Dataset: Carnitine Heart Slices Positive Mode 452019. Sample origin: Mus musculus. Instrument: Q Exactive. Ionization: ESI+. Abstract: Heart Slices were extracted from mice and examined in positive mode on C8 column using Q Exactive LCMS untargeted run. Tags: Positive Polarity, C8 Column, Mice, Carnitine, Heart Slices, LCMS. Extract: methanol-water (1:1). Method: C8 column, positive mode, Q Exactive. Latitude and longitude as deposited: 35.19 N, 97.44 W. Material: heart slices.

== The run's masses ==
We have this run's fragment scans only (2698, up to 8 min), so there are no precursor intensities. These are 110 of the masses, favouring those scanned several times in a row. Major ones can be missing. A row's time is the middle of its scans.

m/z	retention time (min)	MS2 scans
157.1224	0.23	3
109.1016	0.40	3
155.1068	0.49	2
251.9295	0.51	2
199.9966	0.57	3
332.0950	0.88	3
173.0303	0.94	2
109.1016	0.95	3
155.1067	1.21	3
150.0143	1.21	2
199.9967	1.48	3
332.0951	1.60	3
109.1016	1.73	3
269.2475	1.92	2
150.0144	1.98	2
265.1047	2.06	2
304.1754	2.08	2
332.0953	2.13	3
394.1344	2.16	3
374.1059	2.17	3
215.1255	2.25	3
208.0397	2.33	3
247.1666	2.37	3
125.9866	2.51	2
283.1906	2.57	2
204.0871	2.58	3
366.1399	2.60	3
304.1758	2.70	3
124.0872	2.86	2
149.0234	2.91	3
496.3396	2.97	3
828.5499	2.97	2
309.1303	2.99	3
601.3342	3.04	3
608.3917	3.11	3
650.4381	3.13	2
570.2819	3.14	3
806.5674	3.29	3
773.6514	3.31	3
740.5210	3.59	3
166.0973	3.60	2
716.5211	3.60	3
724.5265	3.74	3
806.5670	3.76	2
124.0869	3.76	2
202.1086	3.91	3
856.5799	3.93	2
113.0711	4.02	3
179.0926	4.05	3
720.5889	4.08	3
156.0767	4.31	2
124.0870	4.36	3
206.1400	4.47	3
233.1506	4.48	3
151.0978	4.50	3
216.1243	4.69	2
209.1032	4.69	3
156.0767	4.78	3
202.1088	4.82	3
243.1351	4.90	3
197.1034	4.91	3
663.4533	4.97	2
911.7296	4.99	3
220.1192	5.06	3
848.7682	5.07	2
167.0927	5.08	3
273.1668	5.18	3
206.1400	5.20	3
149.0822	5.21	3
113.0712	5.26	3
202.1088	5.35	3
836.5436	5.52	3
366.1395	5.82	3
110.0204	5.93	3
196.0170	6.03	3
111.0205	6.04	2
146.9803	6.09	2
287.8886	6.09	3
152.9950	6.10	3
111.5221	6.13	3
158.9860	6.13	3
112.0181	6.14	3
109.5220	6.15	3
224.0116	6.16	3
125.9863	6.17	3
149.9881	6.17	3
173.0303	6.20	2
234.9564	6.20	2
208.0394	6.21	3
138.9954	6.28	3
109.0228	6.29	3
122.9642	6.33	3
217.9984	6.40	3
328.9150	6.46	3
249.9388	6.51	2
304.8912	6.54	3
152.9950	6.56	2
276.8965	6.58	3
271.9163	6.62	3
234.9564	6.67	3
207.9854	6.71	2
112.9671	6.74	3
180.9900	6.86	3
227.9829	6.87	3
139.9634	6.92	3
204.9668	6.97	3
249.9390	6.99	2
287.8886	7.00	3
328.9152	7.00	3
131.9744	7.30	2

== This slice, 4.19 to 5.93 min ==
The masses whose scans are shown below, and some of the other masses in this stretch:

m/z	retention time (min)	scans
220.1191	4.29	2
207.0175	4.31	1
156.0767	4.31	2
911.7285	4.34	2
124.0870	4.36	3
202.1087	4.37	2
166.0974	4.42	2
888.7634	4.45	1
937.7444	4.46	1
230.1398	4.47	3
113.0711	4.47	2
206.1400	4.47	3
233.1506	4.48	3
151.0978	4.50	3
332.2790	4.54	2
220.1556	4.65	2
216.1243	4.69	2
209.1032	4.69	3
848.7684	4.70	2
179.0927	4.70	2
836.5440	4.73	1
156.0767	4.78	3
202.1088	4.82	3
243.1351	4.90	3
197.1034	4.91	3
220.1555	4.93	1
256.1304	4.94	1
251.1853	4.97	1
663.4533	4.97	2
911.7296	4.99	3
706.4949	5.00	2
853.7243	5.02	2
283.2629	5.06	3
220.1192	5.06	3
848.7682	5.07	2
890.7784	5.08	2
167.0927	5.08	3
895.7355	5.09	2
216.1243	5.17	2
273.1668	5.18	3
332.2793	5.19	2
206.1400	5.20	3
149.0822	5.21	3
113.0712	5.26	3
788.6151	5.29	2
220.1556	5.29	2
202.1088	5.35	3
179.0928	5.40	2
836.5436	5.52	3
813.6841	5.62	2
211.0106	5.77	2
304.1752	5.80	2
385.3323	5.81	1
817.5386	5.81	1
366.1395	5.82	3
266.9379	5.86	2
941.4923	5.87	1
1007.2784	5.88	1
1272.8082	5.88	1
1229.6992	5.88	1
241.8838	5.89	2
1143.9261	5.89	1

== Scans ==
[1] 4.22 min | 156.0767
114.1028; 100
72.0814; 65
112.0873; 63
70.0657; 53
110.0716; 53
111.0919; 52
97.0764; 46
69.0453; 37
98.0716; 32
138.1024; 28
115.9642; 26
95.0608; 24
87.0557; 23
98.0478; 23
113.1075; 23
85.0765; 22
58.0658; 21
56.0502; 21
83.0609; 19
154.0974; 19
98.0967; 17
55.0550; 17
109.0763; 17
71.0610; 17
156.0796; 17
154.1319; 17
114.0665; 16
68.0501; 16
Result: Composition C6H10N3O2+; not identified further. Estimated probability 0.93.
Fragment ions:
55.0550 C4H7+
56.0502 C3H6N+
58.0658 C3H8N+ (loss of C3H2N2O2)
68.0501 C4H6N+ (loss of C2H4N2O2)
69.0453 C3H5N2+ (loss of C3H5NO2)
70.0657 C4H8N+ (loss of C2H2N2O2)
71.0610 C3H7N2+ (loss of C3H3NO2)
72.0814 C4H10N+ (loss of C2N2O2)
83.0609 C4H7N2+ (loss of C2H3NO2)
85.0765 C4H9N2+ (loss of C2HNO2)
87.0557 C3H7N2O+ (loss of C3H3NO)
95.0608 C5H7N2+ (loss of CH3NO2)
97.0764 C5H9N2+ (loss of CHNO2)
98.0716 C4H8N3+ (loss of C2H2O2)
110.0716 C5H8N3+ (loss of CH2O2)
112.0873 C5H10N3+ (loss of CO2)
114.0665 C4H8N3O+ (loss of C2H2O)

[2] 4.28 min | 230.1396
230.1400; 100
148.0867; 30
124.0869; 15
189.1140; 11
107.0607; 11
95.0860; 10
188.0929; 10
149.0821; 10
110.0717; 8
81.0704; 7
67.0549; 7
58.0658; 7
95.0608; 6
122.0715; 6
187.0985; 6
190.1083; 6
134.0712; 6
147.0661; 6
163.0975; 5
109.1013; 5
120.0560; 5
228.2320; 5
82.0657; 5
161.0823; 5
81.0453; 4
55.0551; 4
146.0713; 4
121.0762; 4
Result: Best ion formula, uncertain: C12H16N5+. A better scan would help confirm this. Estimated probability 0.79.
Fragment ions:
55.0551 C4H7+
58.0658 C3H8N+
67.0549 C5H7+
81.0453 C4H5N2+
81.0704 C6H9+
82.0657 C5H8N+
95.0608 C5H7N2+
95.0860 C7H11+
107.0607 C6H7N2+
109.1013 C8H13+
110.0717 C5H8N3+
120.0560 C6H6N3+
121.0762 C7H9N2+
122.0715 C6H8N3+
124.0869 C6H10N3+
134.0712 C7H8N3+ (loss of C5H8N2)
146.0713 C8H8N3+ (loss of C4H8N2)
147.0661 C7H7N4+ (loss of C5H9N)
148.0867 C8H10N3+ (loss of C4H6N2)
149.0821 C7H9N4+ (loss of C5H7N)
161.0823 C8H9N4+ (loss of C4H7N)
163.0975 C8H11N4+ (loss of C4H5N)
187.0985 C10H11N4+ (loss of C2H5N)
188.0929 C9H10N5+ (loss of C3H6)
189.1140 C10H13N4+ (loss of C2H3N)
190.1083 C9H12N5+ (loss of C3H4)
230.1400 precursor

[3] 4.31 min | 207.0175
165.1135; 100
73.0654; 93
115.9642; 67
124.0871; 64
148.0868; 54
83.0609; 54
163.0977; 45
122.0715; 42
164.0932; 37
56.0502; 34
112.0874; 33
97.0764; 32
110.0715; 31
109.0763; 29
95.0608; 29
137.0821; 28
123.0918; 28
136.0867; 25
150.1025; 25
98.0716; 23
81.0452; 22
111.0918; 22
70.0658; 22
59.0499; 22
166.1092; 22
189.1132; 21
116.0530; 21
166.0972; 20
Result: By mass alone: 95.0608 C5H7N2+, 83.0609 C4H7N2+, 81.0452 C4H5N2+, 70.0658 C4H8N+, 59.0499 C3H7O+, 56.0502 C3H6N+. Often a marker: 70.0658 (proline immonium); isomers are possible.

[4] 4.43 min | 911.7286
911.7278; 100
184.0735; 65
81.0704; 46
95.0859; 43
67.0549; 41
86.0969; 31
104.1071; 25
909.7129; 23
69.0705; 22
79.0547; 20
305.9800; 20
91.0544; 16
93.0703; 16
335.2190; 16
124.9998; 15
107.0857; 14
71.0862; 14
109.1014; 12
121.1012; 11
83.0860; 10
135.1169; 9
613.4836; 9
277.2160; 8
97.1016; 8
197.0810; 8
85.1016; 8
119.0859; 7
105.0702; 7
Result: By mass alone: 135.1169 C10H15+, 121.1012 C9H13+, 119.0859 C9H11+, 109.1014 C8H13+, 107.0857 C8H11+, 105.0702 C8H9+, 104.1071 C5H14NO+, 97.1016 C7H13+, 95.0859 C7H11+, 93.0703 C7H9+, 91.0544 C7H7+, 86.0969 C5H12N+, 85.1016 C6H13+, 83.0860 C6H11+, 81.0704 C6H9+, 79.0547 C6H7+, 71.0862 C5H11+, 69.0705 C5H9+, 67.0549 C5H7+. Often a marker: 104.1071 (choline), 91.0544 (benzyl or tropylium); isomers are possible.

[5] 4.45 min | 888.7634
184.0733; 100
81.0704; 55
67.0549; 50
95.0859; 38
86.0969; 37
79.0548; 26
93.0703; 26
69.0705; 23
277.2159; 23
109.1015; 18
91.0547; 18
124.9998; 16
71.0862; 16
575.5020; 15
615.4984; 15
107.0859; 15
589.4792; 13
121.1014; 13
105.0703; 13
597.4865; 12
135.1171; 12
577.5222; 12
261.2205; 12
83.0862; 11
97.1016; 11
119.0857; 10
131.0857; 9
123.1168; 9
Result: By mass alone: 135.1171 C10H15+, 131.0857 C10H11+, 123.1168 C9H15+, 121.1014 C9H13+, 119.0857 C9H11+, 109.1015 C8H13+, 107.0859 C8H11+, 105.0703 C8H9+, 97.1016 C7H13+, 95.0859 C7H11+, 93.0703 C7H9+, 91.0547 C7H7+, 86.0969 C5H12N+, 83.0862 C6H11+, 81.0704 C6H9+, 79.0548 C6H7+, 71.0862 C5H11+, 69.0705 C5H9+, 67.0549 C5H7+. Often a marker: 91.0547 (benzyl or tropylium); isomers are possible.

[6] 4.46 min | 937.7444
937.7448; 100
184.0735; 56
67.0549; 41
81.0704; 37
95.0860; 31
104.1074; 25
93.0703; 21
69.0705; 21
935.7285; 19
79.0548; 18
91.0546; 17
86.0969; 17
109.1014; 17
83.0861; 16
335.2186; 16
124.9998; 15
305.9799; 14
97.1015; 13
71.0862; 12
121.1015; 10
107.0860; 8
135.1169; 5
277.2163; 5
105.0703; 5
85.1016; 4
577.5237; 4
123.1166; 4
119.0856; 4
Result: By mass alone: 135.1169 C10H15+, 123.1166 C9H15+, 121.1015 C9H13+, 119.0856 C9H11+, 109.1014 C8H13+, 107.0860 C8H11+, 105.0703 C8H9+, 104.1074 C5H14NO+, 97.1015 C7H13+, 95.0860 C7H11+, 93.0703 C7H9+, 91.0546 C7H7+, 86.0969 C5H12N+, 85.1016 C6H13+, 83.0861 C6H11+, 81.0704 C6H9+, 79.0548 C6H7+, 71.0862 C5H11+, 69.0705 C5H9+, 67.0549 C5H7+. Often a marker: 104.1074 (choline), 91.0546 (benzyl or tropylium); isomers are possible.

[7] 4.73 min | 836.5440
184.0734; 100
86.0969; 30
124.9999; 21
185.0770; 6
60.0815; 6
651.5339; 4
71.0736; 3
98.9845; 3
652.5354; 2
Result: By mass alone: 86.0969 C5H12N+, 60.0815 C3H10N+.

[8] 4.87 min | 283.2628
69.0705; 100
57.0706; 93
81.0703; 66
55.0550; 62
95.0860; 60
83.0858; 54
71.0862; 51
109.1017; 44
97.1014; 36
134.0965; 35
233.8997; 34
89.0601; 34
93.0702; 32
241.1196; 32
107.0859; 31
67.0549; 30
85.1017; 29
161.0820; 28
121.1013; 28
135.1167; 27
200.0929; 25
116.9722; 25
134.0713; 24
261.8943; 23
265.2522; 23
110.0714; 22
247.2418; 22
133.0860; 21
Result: Likely formula C18H34O2 ([M+H]+, ion C18H35O2+). Estimated probability 0.81. Likely class: Fatty Acyls.
Fragment ions:
55.0550 C4H7+
57.0706 C4H9+
67.0549 C5H7+
69.0705 C5H9+
71.0862 C5H11+
81.0703 C6H9+
83.0858 C6H11+
85.1017 C6H13+
93.0702 C7H9+
95.0860 C7H11+
97.1014 C7H13+
107.0859 C8H11+
109.1017 C8H13+
121.1013 C9H13+
135.1167 C10H15+
247.2418 C18H31+ (loss of 2 H2O)

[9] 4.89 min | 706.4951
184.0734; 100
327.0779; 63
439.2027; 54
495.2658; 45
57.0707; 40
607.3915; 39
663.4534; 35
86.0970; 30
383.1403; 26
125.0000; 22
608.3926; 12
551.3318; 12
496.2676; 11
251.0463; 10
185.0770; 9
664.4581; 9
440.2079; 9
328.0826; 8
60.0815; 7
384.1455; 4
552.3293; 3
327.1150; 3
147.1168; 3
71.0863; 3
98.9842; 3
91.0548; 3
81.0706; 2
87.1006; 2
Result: By mass alone: 86.0970 C5H12N+, 60.0815 C3H10N+, 57.0707 C4H9+.

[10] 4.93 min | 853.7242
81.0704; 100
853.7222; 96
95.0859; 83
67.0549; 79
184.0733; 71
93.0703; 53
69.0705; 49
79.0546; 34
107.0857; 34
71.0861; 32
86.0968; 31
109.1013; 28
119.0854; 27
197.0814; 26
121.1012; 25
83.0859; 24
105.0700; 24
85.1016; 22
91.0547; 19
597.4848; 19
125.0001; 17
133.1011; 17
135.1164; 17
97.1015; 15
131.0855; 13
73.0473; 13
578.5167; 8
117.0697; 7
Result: By mass alone: 133.1011 C10H13+, 131.0855 C10H11+, 121.1012 C9H13+, 119.0854 C9H11+, 117.0697 C9H9+, 109.1013 C8H13+, 107.0857 C8H11+, 105.0700 C8H9+, 97.1015 C7H13+, 95.0859 C7H11+, 93.0703 C7H9+, 91.0547 C7H7+, 86.0968 C5H12N+, 85.1016 C6H13+, 83.0859 C6H11+, 81.0704 C6H9+, 79.0546 C6H7+, 71.0861 C5H11+, 69.0705 C5H9+, 67.0549 C5H7+. Often a marker: 91.0547 (benzyl or tropylium); isomers are possible.

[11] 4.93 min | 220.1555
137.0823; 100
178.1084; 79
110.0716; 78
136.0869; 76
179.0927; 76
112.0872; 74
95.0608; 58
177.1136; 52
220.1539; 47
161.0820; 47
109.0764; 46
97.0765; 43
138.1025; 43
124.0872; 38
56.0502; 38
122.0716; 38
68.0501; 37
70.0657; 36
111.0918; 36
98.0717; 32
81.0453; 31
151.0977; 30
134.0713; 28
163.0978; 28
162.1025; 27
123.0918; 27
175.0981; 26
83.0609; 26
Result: Best ion formula, uncertain: C11H18N5+. Estimated probability 0.52.
Fragment ions:
56.0502 C3H6N+
68.0501 C4H6N+
70.0657 C4H8N+
81.0453 C4H5N2+
83.0609 C4H7N2+
95.0608 C5H7N2+
97.0765 C5H9N2+
98.0717 C4H8N3+
109.0764 C6H9N2+
110.0716 C5H8N3+
111.0918 C6H11N2+
112.0872 C5H10N3+
122.0716 C6H8N3+ (loss of C5H10N2)
123.0918 C7H11N2+ (loss of C4H7N3)
124.0872 C6H10N3+ (loss of C5H8N2)
134.0713 C7H8N3+ (loss of C4H10N2)
136.0869 C7H10N3+ (loss of C4H8N2)
137.0823 C6H9N4+ (loss of C5H9N)
138.1025 C7H12N3+ (loss of C4H6N2)
151.0977 C7H11N4+ (loss of C4H7N)
161.0820 C8H9N4+ (loss of C3H9N)
162.1025 C9H12N3+ (loss of C2H6N2)
163.0978 C8H11N4+ (loss of C3H7N)
175.0981 C9H11N4+ (loss of C2H7N)
178.1084 C8H12N5+ (loss of C3H6)
220.1539 precursor

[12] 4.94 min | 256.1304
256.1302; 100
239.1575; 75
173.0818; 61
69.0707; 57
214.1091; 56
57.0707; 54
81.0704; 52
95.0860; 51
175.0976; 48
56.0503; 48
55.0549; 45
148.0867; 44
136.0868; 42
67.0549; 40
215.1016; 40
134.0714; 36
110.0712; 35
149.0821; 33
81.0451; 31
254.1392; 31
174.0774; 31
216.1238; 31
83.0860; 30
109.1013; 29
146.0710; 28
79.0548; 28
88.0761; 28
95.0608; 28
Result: By mass alone: 136.0868 C7H10N3+, 134.0714 C7H8N3+, 110.0712 C5H8N3+, 109.1013 C8H13+, 95.0860 C7H11+, 95.0608 C5H7N2+, 88.0761 C4H10NO+, 83.0860 C6H11+, 81.0704 C6H9+, 81.0451 C4H5N2+, 79.0548 C6H7+, 69.0707 C5H9+, 67.0549 C5H7+, 57.0707 C4H9+, 56.0503 C3H6N+, 55.0549 C4H7+. Often a marker: 110.0712 (histidine immonium); isomers are possible.

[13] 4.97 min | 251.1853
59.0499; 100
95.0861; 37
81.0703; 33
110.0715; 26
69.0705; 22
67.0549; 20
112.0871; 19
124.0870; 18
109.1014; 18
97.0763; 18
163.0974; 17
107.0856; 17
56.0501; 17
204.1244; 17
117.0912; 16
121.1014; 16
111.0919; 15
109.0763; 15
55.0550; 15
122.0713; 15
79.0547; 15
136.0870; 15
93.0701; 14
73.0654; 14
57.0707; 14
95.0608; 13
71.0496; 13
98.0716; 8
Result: Best ion formula, uncertain: C12H27O5+. Estimated probability 0.83.
Fragment ions:
55.0550 C4H7+
57.0707 C4H9+
59.0499 C3H7O+
67.0549 C5H7+
69.0705 C5H9+
71.0496 C4H7O+
73.0654 C4H9O+
79.0547 C6H7+
81.0703 C6H9+
93.0701 C7H9+
95.0861 C7H11+
107.0856 C8H11+
109.1014 C8H13+
117.0912 C6H13O2+
121.1014 C9H13+
163.0974 C7H15O4+ (loss of C5H12O)

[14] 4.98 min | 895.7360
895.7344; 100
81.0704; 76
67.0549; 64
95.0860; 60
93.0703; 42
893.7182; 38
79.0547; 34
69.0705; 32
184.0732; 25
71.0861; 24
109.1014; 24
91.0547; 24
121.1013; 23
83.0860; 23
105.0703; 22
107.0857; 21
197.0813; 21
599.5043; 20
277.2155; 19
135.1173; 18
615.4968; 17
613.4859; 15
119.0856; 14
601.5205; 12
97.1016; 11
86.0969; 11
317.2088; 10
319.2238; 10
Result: By mass alone: 135.1173 C10H15+, 121.1013 C9H13+, 119.0856 C9H11+, 109.1014 C8H13+, 107.0857 C8H11+, 105.0703 C8H9+, 97.1016 C7H13+, 95.0860 C7H11+, 93.0703 C7H9+, 91.0547 C7H7+, 86.0969 C5H12N+, 83.0860 C6H11+, 81.0704 C6H9+, 79.0547 C6H7+, 71.0861 C5H11+, 69.0705 C5H9+, 67.0549 C5H7+. Often a marker: 91.0547 (benzyl or tropylium); isomers are possible.

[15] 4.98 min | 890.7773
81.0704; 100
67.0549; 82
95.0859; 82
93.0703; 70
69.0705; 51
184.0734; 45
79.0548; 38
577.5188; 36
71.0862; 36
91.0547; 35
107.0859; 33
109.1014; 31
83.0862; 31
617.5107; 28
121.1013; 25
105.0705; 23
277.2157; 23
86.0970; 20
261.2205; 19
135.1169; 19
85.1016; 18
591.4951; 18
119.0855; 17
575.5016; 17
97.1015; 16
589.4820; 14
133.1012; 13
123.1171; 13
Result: By mass alone: 135.1169 C10H15+, 133.1012 C10H13+, 123.1171 C9H15+, 121.1013 C9H13+, 119.0855 C9H11+, 109.1014 C8H13+, 107.0859 C8H11+, 105.0705 C8H9+, 97.1015 C7H13+, 95.0859 C7H11+, 93.0703 C7H9+, 91.0547 C7H7+, 86.0970 C5H12N+, 85.1016 C6H13+, 83.0862 C6H11+, 81.0704 C6H9+, 79.0548 C6H7+, 71.0862 C5H11+, 69.0705 C5H9+, 67.0549 C5H7+. Often a marker: 91.0547 (benzyl or tropylium); isomers are possible.

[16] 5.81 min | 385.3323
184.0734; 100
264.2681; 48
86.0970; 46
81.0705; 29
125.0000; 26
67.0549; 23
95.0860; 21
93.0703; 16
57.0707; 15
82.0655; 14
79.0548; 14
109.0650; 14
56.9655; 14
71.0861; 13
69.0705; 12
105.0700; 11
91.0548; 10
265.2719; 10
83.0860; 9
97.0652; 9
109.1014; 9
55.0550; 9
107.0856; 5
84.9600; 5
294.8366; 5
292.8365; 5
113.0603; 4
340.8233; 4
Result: By mass alone: 109.1014 C8H13+, 109.0650 C7H9O+, 107.0856 C8H11+, 105.0700 C8H9+, 97.0652 C6H9O+, 95.0860 C7H11+, 93.0703 C7H9+, 91.0548 C7H7+, 86.0970 C5H12N+, 83.0860 C6H11+, 82.0655 C5H8N+, 81.0705 C6H9+, 79.0548 C6H7+, 71.0861 C5H11+, 69.0705 C5H9+, 67.0549 C5H7+, 57.0707 C4H9+, 55.0550 C4H7+.

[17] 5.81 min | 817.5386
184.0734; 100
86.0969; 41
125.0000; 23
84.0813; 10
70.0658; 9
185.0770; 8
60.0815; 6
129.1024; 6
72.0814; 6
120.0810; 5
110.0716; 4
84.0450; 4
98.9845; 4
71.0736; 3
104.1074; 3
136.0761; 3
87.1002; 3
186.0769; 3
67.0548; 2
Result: By mass alone: 129.1024 C6H13N2O+, 86.0969 C5H12N+, 84.0813 C5H10N+, 72.0814 C4H10N+, 70.0658 C4H8N+, 60.0815 C3H10N+.

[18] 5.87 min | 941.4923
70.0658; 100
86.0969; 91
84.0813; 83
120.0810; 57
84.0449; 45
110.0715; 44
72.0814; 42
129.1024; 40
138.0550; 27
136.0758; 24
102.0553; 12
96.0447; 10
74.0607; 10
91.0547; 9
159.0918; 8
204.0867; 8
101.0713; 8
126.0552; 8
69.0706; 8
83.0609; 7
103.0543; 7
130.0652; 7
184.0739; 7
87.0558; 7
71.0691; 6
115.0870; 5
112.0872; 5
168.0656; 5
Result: By mass alone: 159.0918 C10H11N2+, 136.0758 C8H10NO+, 130.0652 C9H8N+, 129.1024 C6H13N2O+, 126.0552 C6H8NO2+, 120.0810 C8H10N+, 115.0870 C5H11N2O+, 112.0872 C5H10N3+, 110.0715 C5H8N3+, 103.0543 C8H7+, 102.0553 C4H8NO2+, 101.0713 C4H9N2O+, 96.0447 C5H6NO+, 91.0547 C7H7+, 87.0558 C3H7N2O+, 86.0969 C5H12N+, 84.0813 C5H10N+, 84.0449 C4H6NO+, 83.0609 C4H7N2+, 74.0607 C3H8NO+, 72.0814 C4H10N+, 70.0658 C4H8N+, 69.0706 C5H9+. Often a marker: 136.0758 (tyrosine immonium), 120.0810 (phenylalanine immonium), 110.0715 (histidine immonium); isomers are possible.

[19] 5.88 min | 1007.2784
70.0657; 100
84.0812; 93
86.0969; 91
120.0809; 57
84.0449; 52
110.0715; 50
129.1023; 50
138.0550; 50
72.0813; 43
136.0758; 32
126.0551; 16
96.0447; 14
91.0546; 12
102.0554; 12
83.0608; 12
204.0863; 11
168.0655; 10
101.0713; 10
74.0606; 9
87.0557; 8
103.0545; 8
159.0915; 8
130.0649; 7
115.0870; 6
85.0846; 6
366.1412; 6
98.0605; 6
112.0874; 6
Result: By mass alone: 159.0915 C10H11N2+, 130.0649 C9H8N+, 126.0551 C6H8NO2+, 120.0809 C8H10N+, 115.0870 C5H11N2O+, 112.0874 C5H10N3+, 110.0715 C5H8N3+, 103.0545 C8H7+, 102.0554 C4H8NO2+, 101.0713 C4H9N2O+, 98.0605 C5H8NO+, 96.0447 C5H6NO+, 91.0546 C7H7+, 87.0557 C3H7N2O+, 86.0969 C5H12N+, 84.0812 C5H10N+, 84.0449 C4H6NO+, 83.0608 C4H7N2+, 74.0606 C3H8NO+, 72.0813 C4H10N+, 70.0657 C4H8N+. Often a marker: 120.0809 (phenylalanine immonium), 110.0715 (histidine immonium), 84.0812 (lysine or pipecolate immonium); isomers are possible.

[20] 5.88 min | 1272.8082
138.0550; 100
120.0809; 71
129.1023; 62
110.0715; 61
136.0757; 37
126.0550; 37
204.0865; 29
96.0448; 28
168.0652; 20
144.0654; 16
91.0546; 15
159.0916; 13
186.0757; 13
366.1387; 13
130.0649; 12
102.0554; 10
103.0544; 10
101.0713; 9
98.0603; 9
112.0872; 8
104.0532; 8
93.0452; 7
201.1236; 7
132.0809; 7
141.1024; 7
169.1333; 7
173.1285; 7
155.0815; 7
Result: By mass alone: 159.0916 C10H11N2+, 144.0654 C6H10NO3+, 141.1024 C7H13N2O+, 132.0809 C9H10N+, 130.0649 C9H8N+, 120.0809 C8H10N+, 112.0872 C5H10N3+, 110.0715 C5H8N3+, 103.0544 C8H7+, 102.0554 C4H8NO2+, 101.0713 C4H9N2O+, 98.0603 C5H8NO+, 96.0448 C5H6NO+, 93.0452 C5H5N2+, 91.0546 C7H7+. Often a marker: 120.0809 (phenylalanine immonium), 110.0715 (histidine immonium); isomers are possible.

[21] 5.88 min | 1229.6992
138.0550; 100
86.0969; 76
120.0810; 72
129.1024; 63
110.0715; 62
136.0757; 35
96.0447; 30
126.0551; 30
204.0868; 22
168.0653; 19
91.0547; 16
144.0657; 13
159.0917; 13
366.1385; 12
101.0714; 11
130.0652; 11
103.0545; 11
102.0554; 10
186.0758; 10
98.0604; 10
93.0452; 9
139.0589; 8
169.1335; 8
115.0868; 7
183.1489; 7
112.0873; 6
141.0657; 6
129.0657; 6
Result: By mass alone: 159.0917 C10H11N2+, 144.0657 C6H10NO3+, 141.0657 C6H9N2O2+, 130.0652 C9H8N+, 129.1024 C6H13N2O+, 129.0657 C5H9N2O2+, 126.0551 C6H8NO2+, 120.0810 C8H10N+, 115.0868 C5H11N2O+, 112.0873 C5H10N3+, 110.0715 C5H8N3+, 103.0545 C8H7+, 102.0554 C4H8NO2+, 101.0714 C4H9N2O+, 98.0604 C5H8NO+, 96.0447 C5H6NO+, 93.0452 C5H5N2+, 91.0547 C7H7+, 86.0969 C5H12N+. Often a marker: 120.0810 (phenylalanine immonium), 110.0715 (histidine immonium), 91.0547 (benzyl or tropylium); isomers are possible.

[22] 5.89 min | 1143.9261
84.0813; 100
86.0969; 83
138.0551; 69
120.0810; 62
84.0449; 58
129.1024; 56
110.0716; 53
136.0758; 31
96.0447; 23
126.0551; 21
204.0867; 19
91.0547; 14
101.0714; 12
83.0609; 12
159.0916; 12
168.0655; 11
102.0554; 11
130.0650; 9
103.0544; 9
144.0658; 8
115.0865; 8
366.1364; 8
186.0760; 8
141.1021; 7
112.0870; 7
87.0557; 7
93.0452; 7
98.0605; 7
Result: By mass alone: 159.0916 C10H11N2+, 144.0658 C6H10NO3+, 130.0650 C9H8N+, 129.1024 C6H13N2O+, 126.0551 C6H8NO2+, 120.0810 C8H10N+, 115.0865 C5H11N2O+, 112.0870 C5H10N3+, 110.0716 C5H8N3+, 103.0544 C8H7+, 102.0554 C4H8NO2+, 101.0714 C4H9N2O+, 98.0605 C5H8NO+, 96.0447 C5H6NO+, 93.0452 C5H5N2+, 91.0547 C7H7+, 87.0557 C3H7N2O+, 86.0969 C5H12N+, 84.0813 C5H10N+, 84.0449 C4H6NO+, 83.0609 C4H7N2+. Often a marker: 120.0810 (phenylalanine immonium), 110.0716 (histidine immonium), 84.0813 (lysine or pipecolate immonium); isomers are possible.

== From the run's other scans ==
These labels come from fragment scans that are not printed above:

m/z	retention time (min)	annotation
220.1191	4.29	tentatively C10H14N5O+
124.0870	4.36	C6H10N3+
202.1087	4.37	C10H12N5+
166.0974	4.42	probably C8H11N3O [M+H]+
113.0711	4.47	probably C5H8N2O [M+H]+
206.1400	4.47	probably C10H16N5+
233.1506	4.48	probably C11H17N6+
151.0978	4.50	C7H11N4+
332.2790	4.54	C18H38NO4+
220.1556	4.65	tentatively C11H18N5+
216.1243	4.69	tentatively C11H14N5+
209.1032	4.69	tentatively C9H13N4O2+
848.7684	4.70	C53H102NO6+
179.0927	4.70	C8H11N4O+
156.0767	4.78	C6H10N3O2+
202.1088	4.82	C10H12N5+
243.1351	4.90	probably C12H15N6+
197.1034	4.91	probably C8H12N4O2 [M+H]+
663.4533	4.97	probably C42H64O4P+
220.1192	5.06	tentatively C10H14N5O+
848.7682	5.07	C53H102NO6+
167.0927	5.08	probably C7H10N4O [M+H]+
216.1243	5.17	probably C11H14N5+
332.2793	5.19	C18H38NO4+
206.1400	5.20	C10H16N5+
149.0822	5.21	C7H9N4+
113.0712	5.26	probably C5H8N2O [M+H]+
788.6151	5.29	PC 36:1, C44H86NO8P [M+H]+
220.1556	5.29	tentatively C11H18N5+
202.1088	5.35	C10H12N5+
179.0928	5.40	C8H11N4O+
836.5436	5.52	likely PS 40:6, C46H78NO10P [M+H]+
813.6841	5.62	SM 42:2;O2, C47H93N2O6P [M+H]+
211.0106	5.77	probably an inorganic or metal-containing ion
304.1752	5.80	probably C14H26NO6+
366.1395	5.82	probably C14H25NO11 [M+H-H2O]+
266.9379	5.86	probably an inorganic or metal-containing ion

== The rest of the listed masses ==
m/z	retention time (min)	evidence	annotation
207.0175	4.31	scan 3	unassigned
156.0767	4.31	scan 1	C6H10N3O2+
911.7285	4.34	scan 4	unassigned
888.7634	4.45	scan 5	unassigned
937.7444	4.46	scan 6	unassigned
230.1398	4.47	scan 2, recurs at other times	tentatively C12H16N5+ (perhaps background, or a peak's tail)
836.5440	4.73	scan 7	unassigned
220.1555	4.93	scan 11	tentatively C11H18N5+
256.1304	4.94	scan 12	unassigned
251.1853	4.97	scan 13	tentatively C12H27O5+
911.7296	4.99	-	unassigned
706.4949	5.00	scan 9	unassigned
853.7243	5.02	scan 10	unassigned
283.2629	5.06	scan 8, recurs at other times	probably C18H34O2 [M+H]+ (perhaps background, or a peak's tail)
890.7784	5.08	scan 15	unassigned
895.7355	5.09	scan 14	unassigned
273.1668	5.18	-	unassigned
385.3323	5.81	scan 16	unassigned
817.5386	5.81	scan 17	unassigned
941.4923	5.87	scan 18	unassigned
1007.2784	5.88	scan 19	unassigned
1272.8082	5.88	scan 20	unassigned
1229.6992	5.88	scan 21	unassigned
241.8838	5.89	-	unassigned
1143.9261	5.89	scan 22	unassigned